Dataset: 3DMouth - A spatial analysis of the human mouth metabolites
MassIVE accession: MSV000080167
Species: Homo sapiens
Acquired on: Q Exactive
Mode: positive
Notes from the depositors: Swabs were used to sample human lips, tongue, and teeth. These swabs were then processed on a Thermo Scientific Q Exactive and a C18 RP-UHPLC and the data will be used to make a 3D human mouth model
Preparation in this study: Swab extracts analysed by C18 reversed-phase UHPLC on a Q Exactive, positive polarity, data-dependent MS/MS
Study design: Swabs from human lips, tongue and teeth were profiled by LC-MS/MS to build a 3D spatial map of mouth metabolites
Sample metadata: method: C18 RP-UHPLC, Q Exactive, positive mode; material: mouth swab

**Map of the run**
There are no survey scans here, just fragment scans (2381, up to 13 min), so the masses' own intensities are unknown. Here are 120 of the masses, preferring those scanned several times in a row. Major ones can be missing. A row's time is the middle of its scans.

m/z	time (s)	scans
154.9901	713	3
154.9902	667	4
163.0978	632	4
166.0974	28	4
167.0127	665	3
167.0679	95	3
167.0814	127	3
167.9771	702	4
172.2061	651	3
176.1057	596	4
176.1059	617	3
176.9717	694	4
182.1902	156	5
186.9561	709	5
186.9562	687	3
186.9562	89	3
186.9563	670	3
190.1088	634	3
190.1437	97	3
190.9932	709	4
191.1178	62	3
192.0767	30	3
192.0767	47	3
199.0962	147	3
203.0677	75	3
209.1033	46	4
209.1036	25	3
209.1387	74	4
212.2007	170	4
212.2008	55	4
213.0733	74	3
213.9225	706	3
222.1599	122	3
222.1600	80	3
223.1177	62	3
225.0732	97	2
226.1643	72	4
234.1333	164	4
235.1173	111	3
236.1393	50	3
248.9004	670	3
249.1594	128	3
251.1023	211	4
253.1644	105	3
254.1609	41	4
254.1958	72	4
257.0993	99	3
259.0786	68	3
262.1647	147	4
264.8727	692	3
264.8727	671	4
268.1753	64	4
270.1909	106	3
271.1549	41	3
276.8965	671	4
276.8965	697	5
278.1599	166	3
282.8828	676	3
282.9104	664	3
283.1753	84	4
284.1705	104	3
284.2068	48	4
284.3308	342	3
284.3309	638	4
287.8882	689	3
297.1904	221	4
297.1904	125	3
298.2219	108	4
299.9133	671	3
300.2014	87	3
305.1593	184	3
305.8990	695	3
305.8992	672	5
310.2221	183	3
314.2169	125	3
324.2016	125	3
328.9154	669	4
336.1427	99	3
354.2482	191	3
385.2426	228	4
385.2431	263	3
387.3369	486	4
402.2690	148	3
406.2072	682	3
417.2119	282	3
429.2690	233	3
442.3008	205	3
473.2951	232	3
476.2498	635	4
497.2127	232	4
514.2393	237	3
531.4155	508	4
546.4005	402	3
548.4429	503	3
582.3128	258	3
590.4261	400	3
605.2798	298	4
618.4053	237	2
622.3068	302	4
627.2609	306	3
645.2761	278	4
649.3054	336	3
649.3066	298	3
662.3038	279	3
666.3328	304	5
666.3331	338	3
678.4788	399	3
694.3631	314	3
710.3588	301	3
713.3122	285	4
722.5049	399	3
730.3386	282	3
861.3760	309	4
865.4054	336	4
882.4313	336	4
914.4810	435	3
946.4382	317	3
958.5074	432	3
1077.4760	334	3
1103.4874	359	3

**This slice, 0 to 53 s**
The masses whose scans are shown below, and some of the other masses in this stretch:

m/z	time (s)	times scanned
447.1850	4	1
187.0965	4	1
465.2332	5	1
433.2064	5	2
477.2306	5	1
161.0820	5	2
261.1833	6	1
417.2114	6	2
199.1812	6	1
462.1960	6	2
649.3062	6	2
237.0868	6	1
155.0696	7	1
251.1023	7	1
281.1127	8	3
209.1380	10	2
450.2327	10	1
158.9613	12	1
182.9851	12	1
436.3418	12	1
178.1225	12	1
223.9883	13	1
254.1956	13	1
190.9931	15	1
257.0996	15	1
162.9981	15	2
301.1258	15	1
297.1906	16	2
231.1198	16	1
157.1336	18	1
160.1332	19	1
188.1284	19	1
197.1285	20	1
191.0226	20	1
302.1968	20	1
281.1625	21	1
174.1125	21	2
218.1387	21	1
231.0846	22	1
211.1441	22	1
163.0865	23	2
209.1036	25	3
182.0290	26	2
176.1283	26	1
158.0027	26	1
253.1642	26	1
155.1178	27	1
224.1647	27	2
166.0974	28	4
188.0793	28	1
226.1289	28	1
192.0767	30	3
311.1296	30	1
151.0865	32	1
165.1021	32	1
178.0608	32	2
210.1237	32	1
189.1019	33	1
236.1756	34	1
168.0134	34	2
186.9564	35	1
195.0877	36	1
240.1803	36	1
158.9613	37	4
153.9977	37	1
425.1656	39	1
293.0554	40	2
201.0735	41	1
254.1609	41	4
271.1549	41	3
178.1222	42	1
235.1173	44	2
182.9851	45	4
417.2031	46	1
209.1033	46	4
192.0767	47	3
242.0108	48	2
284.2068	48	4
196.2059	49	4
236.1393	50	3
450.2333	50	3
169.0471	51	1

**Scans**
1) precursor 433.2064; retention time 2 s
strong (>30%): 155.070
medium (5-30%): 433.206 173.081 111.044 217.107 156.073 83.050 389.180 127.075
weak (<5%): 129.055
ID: [M+H]+ of C20H32O10; best candidate, uncertain: 1,4,7,14,17,20-hexaoxacyclohexacosane-8,13,21,26-tetrone, O=C1CCCCC(=O)OCCOCCOC(=O)CCCCC(=O)OCCOCCO1. Class: Carboxylic acids and derivatives.
Fragment ions: 83.050: C5H7O+; 111.044: C6H7O2+; 127.075: C7H11O2+; 173.081: C8H13O4+; 217.107: C10H17O5+; 389.180: C18H29O9+ loss of C2H4O; 433.206: C20H33O10+ (precursor)
Ranked candidates for C20H32O10 [M+H]+: 1,4,7,14,17,20-hexaoxacyclohexacosane-8,13,21,26-tetrone, O=C1CCCCC(=O)OCCOCCOC(=O)CCCCC(=O)OCCOCCO1, p=0.67; other, p=0.33

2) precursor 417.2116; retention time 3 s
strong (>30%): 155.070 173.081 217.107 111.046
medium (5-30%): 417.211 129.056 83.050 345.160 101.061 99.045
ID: C20H33O9+; most likely C20H32O9 as [M+H]+. No structure assigned.
Fragment ions: 83.050: C5H7O+; 99.045: C5H7O2+; 101.061: C5H9O2+; 111.046: C6H7O2+; 129.056: C6H9O3+; 173.081: C8H13O4+; 217.107: C10H17O5+; 417.211: C20H33O9+ (precursor)
Ranked candidates for C20H32O9 [M+H]+: O=C1CCCCC(=O)OCCOCCOC(=O)CCCCC(=O)OCCCCO1 (in silico), p=0.12; CC1CCOC(=O)CCCCC(=O)OCCOCCOC(=O)CCCCC(=O)O1 (in silico), p=0.03; other, p=0.85

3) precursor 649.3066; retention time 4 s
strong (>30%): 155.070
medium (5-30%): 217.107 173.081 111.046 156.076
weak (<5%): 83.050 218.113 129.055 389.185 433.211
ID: Tentative composition C30H49O15+.
Fragment ions: 83.050: C5H7O+; 111.046: C6H7O2+; 129.055: C6H9O3+; 173.081: C8H13O4+; 217.107: C10H17O5+
Ranked candidates for C30H48O15 [M+H]+: O=C1CCCCC(=O)OCCOCCOC(=O)CCCCC(=O)OCCOCCOC(=O)CCCCC(=O)OCCOCCO1 (in silico), p=0.22; other, p=0.78

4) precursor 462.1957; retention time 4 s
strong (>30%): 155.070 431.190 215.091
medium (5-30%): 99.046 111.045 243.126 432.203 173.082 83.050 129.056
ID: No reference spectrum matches. Candidate ion formulas, none certain: C20H32NO11+, score 0.41.

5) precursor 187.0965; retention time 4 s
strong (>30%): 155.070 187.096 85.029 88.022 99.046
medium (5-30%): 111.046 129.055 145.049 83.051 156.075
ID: C9H15O4+; most likely C9H14O4 as [M+H]+. No structure assigned.
Fragment ions: 83.051: C5H7O+ loss of C4H8O3; 85.029: C4H5O2+ loss of C5H10O2; 99.046: C5H7O2+ loss of C4H8O2; 111.046: C6H7O2+ loss of C3H8O2; 129.055: C6H9O3+ loss of C3H6O; 145.049: C6H9O4+ loss of C3H6; 187.096: C9H15O4+ (precursor)
Ranked candidates for C9H14O4 [M+H]+: 4-(1-methoxyethoxy)-2,5-dimethylfuran-3-one, COC(C)OC1=C(C)OC(C)C1=O, p=0.16; other, p=0.84

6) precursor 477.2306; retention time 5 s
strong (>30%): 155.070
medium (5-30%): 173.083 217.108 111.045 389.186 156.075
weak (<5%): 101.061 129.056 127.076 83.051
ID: C22H37O11+; most likely C22H36O11 as [M+H]+. No structure assigned.
Fragment ions: 83.051: C5H7O+; 101.061: C5H9O2+; 111.045: C6H7O2+; 127.076: C7H11O2+; 129.056: C6H9O3+; 173.083: C8H13O4+; 217.108: C10H17O5+; 389.186: C18H29O9+ loss of C4H8O2
Ranked candidates for C22H36O11 [M+H]+: O=C1CCCCC(=O)OCCOCCOC(=O)CCCCC(=O)OCCOCCOCCO1 (in silico), p=0.20; other, p=0.80

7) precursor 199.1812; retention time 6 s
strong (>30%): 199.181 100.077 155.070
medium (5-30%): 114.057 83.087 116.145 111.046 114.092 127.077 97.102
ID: Tentative composition C11H23N2O+. This scan alone may not settle the call.
Fragment ions: 83.087: C6H11+ loss of C5H12N2O; 97.102: C7H13+ loss of C4H10N2O; 100.077: C5H10NO+ loss of C6H13N; 114.092: C6H12NO+ loss of C5H11N; 116.145: C7H18N+ loss of C4H5NO; 199.181: C11H23N2O+ (precursor)

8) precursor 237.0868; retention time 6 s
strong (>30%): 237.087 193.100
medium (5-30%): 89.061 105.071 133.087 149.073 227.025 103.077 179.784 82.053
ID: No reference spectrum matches. Candidate ion formulas, none certain: C11H13N2O4+, score 0.86; C9H18O5P+, score 0.10. Top candidate: [M+H]+ of C11H12N2O4. Assuming C11H13N2O4+: assigned product ions: 193.100 C10H13N2O2+, 149.073 C8H9N2O+, 105.071 C8H9+, 89.061 C4H9O2+.

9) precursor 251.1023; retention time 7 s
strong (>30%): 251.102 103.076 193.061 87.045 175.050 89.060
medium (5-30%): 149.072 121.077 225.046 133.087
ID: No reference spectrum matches. Candidate ion formulas, none certain: C12H15N2O4+, score 0.85. Top candidate: [M+H]+ of C12H14N2O4. Assuming C12H15N2O4+: assigned ions: 193.061 C9H9N2O3+, 175.050 C9H7N2O2+, 149.072 C8H9N2O+, 121.077 C7H9N2+, 103.076 C5H11O2+, 89.060 C4H9O2+, 87.045 C4H7O2+.

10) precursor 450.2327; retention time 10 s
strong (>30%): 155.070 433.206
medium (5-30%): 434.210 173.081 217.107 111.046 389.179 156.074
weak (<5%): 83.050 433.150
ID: Likely 1,4,7,14,17,20-hexaoxacyclohexacosane-8,13,21,26-tetrone, O=C1CCCCC(=O)OCCOCCOC(=O)CCCCC(=O)OCCOCCO1 (C20H32O10, [M+NH4]+).
Fragment ions: 83.050: C5H7O+; 111.046: C6H7O2+; 173.081: C8H13O4+; 217.107: C10H17O5+; 389.179: C18H29O9+ loss of C2H7NO; 433.206: C20H33O10+ loss of NH3
Ranked candidates for C20H32O10 [M+NH4]+: 1,4,7,14,17,20-hexaoxacyclohexacosane-8,13,21,26-tetrone, O=C1CCCCC(=O)OCCOCCOC(=O)CCCCC(=O)OCCOCCO1, p=0.74; other, p=0.26

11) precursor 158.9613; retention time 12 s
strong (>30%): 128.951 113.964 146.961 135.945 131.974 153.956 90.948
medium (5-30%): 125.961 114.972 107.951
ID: Likely inorganic or metal-containing ion.

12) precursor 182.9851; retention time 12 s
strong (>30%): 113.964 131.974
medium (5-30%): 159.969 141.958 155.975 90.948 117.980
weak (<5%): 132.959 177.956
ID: Likely inorganic or metal-containing ion.

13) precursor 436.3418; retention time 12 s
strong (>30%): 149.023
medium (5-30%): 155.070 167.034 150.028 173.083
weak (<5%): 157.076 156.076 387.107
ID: C26H46NO4+; most likely C26H42O4 as [M+NH4]+. No structure assigned. This scan alone may not settle the call.
Fragment ions: 149.023: C8H5O3+; 167.034: C8H7O4+; 173.083: C8H13O4+
Ranked candidates for C26H42O4 [M+NH4]+: Dinonyl phthalate, CCCCCCCCCOC(=O)c1ccccc1C(=O)OCCCCCCCCC, p=0.07; dinonan-2-yl benzene-1,3-dicarboxylate, CCCCCCCC(C)OC(=O)c1cccc(C(=O)OC(C)CCCCCCC)c1, p=0.03; other, p=0.90

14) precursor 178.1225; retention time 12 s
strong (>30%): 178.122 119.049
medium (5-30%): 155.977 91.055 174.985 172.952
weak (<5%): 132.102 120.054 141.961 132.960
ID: Tentative composition C11H16NO+.
Fragment ions: 91.055: C7H7+ loss of C4H9NO; 119.049: C8H7O+ loss of C3H9N; 178.122: C11H16NO+ (precursor)

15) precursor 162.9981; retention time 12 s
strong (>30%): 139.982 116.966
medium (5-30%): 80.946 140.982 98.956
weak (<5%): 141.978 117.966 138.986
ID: Likely inorganic or metal-containing ion.

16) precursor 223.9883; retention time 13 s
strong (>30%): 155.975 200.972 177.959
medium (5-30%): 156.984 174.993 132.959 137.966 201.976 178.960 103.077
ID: Likely inorganic or metal-containing ion.

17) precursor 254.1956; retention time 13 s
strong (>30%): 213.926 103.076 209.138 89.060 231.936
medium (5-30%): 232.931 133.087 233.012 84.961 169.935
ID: Tentative composition C11H28NO5+. Some main peaks are unassigned, so the spectrum may be mixed.

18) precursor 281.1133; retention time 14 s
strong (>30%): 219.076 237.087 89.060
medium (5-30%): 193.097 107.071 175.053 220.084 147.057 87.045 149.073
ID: Tentative composition C13H17N2O5+. This scan alone may not settle the call.
Fragment ions: 87.045: C4H7O2+ loss of C9H10N2O3; 89.060: C4H9O2+ loss of C9H8N2O3; 107.071: C4H11O3+ loss of C9H6N2O2; 147.057: C8H7N2O+ loss of C5H10O4; 149.073: C8H9N2O+ loss of C5H8O4; 175.053: C9H7N2O2+ loss of C4H10O3; 193.097: C10H13N2O2+ loss of C3H4O3; 219.076: C11H11N2O3+ loss of C2H6O2; 237.087: C11H13N2O4+ loss of C2H4O
Ranked candidates for C13H18N2O6 [M+H-H2O]+: Cc1ccc(NC(=O)OCCO)cc1NC(=O)OCCO, p=0.21; other, p=0.79

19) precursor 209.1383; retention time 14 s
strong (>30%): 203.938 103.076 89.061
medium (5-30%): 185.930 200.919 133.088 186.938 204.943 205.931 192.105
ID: Composition C9H21O5+; not identified further. Some main peaks are unassigned, so the spectrum may be mixed.

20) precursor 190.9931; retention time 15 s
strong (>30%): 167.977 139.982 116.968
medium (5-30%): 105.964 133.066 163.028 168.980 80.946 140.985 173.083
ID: Likely inorganic or metal-containing ion.

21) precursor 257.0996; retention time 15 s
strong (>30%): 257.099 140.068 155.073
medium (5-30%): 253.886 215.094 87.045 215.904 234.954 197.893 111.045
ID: Composition C10H18NaO6+; not identified further. Another ion of the same compound would help confirm this. Some main peaks are unassigned, so the spectrum may be mixed.

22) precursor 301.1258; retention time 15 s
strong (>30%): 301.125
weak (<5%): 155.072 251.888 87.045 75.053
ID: Tentative composition C12H22NaO7+. This scan alone may not settle the call.
Fragment ions: 87.045: C4H7O2+; 301.125: C12H22NaO7+ (precursor)

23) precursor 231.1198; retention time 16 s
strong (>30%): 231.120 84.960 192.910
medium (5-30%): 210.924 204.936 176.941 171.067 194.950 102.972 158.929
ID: Tentative composition C9H20NaO5+. This scan alone may not settle the call. Some main peaks are unassigned, so the spectrum may be mixed.

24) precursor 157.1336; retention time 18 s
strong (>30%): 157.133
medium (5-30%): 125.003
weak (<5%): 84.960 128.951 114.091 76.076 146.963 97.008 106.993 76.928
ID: C8H17N2O+; most likely C8H16N2O as [M+H]+. No structure assigned.

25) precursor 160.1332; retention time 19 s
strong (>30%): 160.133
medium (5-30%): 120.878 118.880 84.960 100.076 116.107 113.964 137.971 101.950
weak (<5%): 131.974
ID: Composition C8H18NO2+; not identified further.

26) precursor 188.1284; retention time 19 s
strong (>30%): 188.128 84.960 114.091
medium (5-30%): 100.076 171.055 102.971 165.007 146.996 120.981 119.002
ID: Tentative composition C9H18NO3+.

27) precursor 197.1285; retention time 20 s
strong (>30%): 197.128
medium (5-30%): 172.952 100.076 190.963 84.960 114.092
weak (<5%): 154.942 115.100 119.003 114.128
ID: Tentative composition C10H17N2O2+. This scan alone may not settle the call.

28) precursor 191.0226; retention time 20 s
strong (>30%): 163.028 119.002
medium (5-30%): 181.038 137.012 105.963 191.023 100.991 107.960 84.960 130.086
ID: Probably not a sample metabolite as such: calcium adduct ion, CaC5H11O5+. This scan alone may not settle the call.

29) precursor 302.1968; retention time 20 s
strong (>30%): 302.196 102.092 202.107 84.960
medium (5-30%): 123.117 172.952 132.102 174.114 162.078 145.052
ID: Tentative composition C15H28NO5+.
Fragment ions: 102.092: C5H12NO+; 123.117: C9H15+ loss of C6H13NO5; 132.102: C6H14NO2+ loss of C9H14O3; 145.052: C6H9O4+ loss of C9H19NO; 162.078: C6H12NO4+ loss of C9H16O; 174.114: C8H16NO3+ loss of C7H12O2; 202.107: C9H16NO4+ loss of C6H12O; 302.196: C15H28NO5+ (precursor)
Ranked candidates for C15H27NO5 [M+H]+: CC1(C)CC(OC(=O)CCC(=O)O)CC(C)(C)N1CCO, p=0.18; other, p=0.82

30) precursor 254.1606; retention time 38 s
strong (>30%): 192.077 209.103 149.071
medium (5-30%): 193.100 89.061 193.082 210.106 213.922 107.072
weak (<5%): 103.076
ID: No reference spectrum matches. Formula: undetermined. Losses from the precursor: C2H7N to 209.103. Small ions: 89.061 C4H9O2+.

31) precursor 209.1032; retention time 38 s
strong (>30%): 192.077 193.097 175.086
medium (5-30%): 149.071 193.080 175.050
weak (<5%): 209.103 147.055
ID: C9H13N4O2+; most likely C9H12N4O2 as [M+H]+. No structure assigned.
Fragment ions: 149.071: C8H9N2O+ loss of CH4N2O; 192.077: C9H10N3O2+ loss of NH3; 209.103: C9H13N4O2+ (precursor)
Ranked candidates for C9H12N4O2 [M+H]+: [3-(carbamoylamino)-4-methylphenyl]urea, Cc1ccc(NC(N)=O)cc1NC(N)=O, p=0.41; [3-(carbamoylamino)-2-methylphenyl]urea, Cc1c(NC(N)=O)cccc1NC(N)=O, p=0.03; other, p=0.56

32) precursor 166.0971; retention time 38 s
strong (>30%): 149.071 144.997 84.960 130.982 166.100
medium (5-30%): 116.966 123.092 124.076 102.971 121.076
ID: C8H12N3O+; most likely C8H11N3O as [M+H]+. No structure assigned. Some main peaks are unassigned, so the spectrum may be mixed.

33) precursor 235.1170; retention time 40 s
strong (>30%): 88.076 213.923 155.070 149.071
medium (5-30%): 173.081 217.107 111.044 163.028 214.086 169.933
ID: Tentative composition C10H19O6+. Some main peaks are unassigned, so the spectrum may be mixed.

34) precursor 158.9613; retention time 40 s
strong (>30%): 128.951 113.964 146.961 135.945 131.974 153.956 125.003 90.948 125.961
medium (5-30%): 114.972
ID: Likely salt cluster ion.

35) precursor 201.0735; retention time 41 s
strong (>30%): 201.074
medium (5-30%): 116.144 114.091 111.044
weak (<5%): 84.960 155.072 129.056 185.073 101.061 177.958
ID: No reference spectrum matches. Formula: undetermined.

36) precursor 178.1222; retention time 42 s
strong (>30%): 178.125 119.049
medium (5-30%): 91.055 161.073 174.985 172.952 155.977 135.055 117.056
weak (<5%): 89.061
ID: Composition C11H16NO+; not identified further. This scan alone may not settle the call.
Fragment ions: 91.055: C7H7+ loss of C4H9NO; 119.049: C8H7O+ loss of C3H9N; 178.125: C11H16NO+ (precursor)
Ranked candidates for C11H16NO [M]+: (2-formylphenyl)methyl-trimethylazanium, C[N+](C)(C)Cc1ccccc1C=O, p=0.28; trimethyl-(4-methylbenzoyl)azanium, Cc1ccc(C(=O)[N+](C)(C)C)cc1, p=0.14; (3-formylphenyl)methyl-trimethylazanium, C[N+](C)(C)Cc1cccc(C=O)c1, p=0.04; [(E)-2-(4-hydroxyphenyl)ethenyl]-trimethylazanium, C[N+](C)(C)C=Cc1ccc(O)cc1, p=0.04; other, p=0.50

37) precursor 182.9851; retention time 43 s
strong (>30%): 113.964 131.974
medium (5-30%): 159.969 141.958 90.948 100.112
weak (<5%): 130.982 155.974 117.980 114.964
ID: Likely inorganic or metal-containing ion.

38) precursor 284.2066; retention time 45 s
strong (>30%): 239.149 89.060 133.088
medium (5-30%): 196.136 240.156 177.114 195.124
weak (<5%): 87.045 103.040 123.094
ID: [M+NH4]+ of C12H26O6; best candidate, uncertain: 3,6,9,12,15-Pentaoxaheptadecan-1-ol, CCOCCOCCOCCOCCOCCO.
Fragment ions: 87.045: C4H7O2+; 89.060: C4H9O2+; 103.040: C4H7O3+; 195.124: C8H19O5+ loss of C4H11NO; 196.136: C11H18NO2+; 239.149: C10H23O6+ loss of C2H7N
Ranked candidates for C12H26O6 [M+NH4]+: 3,6,9,12,15-Pentaoxaheptadecan-1-ol, CCOCCOCCOCCOCCOCCO, p=0.54; other, p=0.46

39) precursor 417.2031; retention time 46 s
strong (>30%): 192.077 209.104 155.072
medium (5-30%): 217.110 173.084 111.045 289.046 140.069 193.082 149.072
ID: Tentative composition C18H25N8O4+. Another ion of the same compound would help confirm this.
Fragment ions: 111.045: C6H7O2+; 149.072: C8H9N2O+; 192.077: C9H10N3O2+; 209.104: C9H13N4O2+; 217.110: C11H13N4O+; 289.046: C9H5N8O4+ loss of C9H20

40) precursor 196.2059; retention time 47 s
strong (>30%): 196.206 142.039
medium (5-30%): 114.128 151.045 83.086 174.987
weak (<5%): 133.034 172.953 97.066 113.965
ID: Tentative composition C13H26N+. This scan alone may not settle the call.

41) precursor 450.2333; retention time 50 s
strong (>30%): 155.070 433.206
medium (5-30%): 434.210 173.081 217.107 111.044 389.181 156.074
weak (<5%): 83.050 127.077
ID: Likely 1,4,7,14,17,20-hexaoxacyclohexacosane-8,13,21,26-tetrone, O=C1CCCCC(=O)OCCOCCOC(=O)CCCCC(=O)OCCOCCO1 (C20H32O10, [M+NH4]+). Class: Carboxylic acids and derivatives.
Fragment ions: 83.050: C5H7O+; 111.044: C6H7O2+; 173.081: C8H13O4+; 217.107: C10H17O5+; 389.181: C18H29O9+ loss of C2H7NO; 433.206: C20H33O10+ loss of NH3
Ranked candidates for C20H32O10 [M+NH4]+: 1,4,7,14,17,20-hexaoxacyclohexacosane-8,13,21,26-tetrone, O=C1CCCCC(=O)OCCOCCOC(=O)CCCCC(=O)OCCOCCO1, p=0.74; other, p=0.26

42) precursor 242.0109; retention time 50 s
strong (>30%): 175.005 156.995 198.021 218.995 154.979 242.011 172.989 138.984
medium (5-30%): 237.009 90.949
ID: Probably not a sample metabolite as such: iron adduct ion, FeC8H12NO4+.

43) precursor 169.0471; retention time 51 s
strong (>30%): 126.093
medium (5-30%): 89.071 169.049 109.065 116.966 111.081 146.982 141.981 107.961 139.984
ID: Tentative composition C6H10NaO4+. Some main peaks are unassigned, so the spectrum may be mixed.

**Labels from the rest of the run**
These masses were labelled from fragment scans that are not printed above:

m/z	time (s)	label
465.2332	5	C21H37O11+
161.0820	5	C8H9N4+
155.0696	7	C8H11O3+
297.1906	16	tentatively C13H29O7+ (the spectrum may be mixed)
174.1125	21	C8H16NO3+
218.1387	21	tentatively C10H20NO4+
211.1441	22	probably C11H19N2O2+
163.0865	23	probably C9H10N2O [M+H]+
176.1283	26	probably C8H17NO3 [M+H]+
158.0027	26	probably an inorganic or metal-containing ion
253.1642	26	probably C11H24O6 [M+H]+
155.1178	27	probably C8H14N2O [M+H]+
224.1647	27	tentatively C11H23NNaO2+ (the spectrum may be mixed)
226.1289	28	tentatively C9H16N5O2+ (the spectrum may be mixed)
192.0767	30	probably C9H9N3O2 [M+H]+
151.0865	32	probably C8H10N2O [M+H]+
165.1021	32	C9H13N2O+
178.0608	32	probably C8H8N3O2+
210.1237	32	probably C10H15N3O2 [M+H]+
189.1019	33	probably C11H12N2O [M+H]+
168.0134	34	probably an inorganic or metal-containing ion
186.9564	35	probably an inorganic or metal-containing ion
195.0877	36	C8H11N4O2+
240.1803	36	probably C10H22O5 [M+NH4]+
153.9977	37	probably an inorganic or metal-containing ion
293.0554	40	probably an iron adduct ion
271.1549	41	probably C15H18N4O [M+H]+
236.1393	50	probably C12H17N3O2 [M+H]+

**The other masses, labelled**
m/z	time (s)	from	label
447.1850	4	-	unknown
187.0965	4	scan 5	probably C9H14O4 [M+H]+
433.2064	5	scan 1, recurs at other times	tentatively 1,4,7,14,17,20-hexaoxacyclohexacosane-8,13,21,26-tetrone, C20H32O10 [M+H]+, usually a lab contaminant (perhaps background, or a peak's tail)
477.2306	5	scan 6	probably C22H36O11 [M+H]+
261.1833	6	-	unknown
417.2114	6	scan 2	probably C20H32O9 [M+H]+
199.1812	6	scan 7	tentatively C11H23N2O+
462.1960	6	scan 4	unknown
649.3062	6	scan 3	tentatively C30H49O15+
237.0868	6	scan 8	unknown
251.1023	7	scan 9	unknown
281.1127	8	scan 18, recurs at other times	tentatively C13H17N2O5+ (perhaps background, or a peak's tail)
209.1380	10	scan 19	probably C9H21O5+ (the spectrum may be mixed)
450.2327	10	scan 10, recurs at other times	likely 1,4,7,14,17,20-hexaoxacyclohexacosane-8,13,21,26-tetrone, C20H32O10 [M+NH4]+, usually a lab contaminant (perhaps background, or a peak's tail)
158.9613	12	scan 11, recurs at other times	probably an inorganic or metal-containing ion (perhaps background, or a peak's tail)
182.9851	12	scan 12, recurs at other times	probably an inorganic or metal-containing ion (perhaps background, or a peak's tail)
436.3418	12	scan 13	probably C26H42O4 [M+NH4]+
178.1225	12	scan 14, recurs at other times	tentatively C11H16NO+ (perhaps background, or a peak's tail)
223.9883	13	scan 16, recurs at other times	probably an inorganic or metal-containing ion (perhaps background, or a peak's tail)
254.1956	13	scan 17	tentatively C11H28NO5+ (the spectrum may be mixed)
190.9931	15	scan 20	probably an inorganic or metal-containing ion
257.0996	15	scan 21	probably C10H18NaO6+ (the spectrum may be mixed)
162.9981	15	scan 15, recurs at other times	probably an inorganic or metal-containing ion (perhaps background, or a peak's tail)
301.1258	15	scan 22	tentatively C12H22NaO7+
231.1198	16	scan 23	tentatively C9H20NaO5+ (the spectrum may be mixed)
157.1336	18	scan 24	probably C8H16N2O [M+H]+
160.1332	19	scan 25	probably C8H18NO2+
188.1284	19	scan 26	tentatively C9H18NO3+
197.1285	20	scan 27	tentatively C10H17N2O2+
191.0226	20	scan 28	probably a calcium adduct ion
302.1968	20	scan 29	tentatively C15H28NO5+
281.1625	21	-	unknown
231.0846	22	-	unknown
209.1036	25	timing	probably [M+NH4]+ of the molecule that gives 192.0767 (C9H9N3O2)
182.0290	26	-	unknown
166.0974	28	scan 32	probably C8H11N3O [M+H]+ (the spectrum may be mixed)
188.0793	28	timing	probably [M+Na]+ of the molecule that gives 166.0974 (C8H11N3O)
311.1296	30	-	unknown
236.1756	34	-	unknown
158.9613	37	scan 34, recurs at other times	probably a salt cluster ion (perhaps background, or a peak's tail)
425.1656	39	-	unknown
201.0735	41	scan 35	unknown
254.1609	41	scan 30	unknown
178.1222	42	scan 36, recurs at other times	probably C11H16NO+ (perhaps background, or a peak's tail)
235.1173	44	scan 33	tentatively C10H19O6+ (the spectrum may be mixed)
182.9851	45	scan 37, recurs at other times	probably an inorganic or metal-containing ion (perhaps background, or a peak's tail)
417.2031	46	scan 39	tentatively C18H25N8O4+
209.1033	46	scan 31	probably C9H12N4O2 [M+H]+
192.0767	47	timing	probably [M+H-NH3]+ of the molecule that gives 209.1033 (C9H12N4O2)
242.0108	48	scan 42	probably an iron adduct ion
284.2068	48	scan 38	tentatively 3,6,9,12,15-Pentaoxaheptadecan-1-ol, C12H26O6 [M+NH4]+, usually a lab contaminant
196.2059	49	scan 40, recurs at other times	tentatively C13H26N+ (perhaps background, or a peak's tail)
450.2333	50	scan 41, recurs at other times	likely 1,4,7,14,17,20-hexaoxacyclohexacosane-8,13,21,26-tetrone, C20H32O10 [M+NH4]+, usually a lab contaminant (perhaps background, or a peak's tail)
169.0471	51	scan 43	tentatively C6H10NaO4+ (the spectrum may be mixed)

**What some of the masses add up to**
- At 28 s, 2 masses probably come from one molecule, C8H11N3O: 166.0974 [M+H]+ and 188.0793 [M+Na]+.
- At 30 s, 2 masses probably come from one molecule, C9H9N3O2: 192.0767 [M+H]+ and 209.1036 [M+NH4]+.
- At 46 s, 2 masses probably come from one molecule, C9H12N4O2: 209.1033 [M+H]+ and 192.0767 [M+H-NH3]+.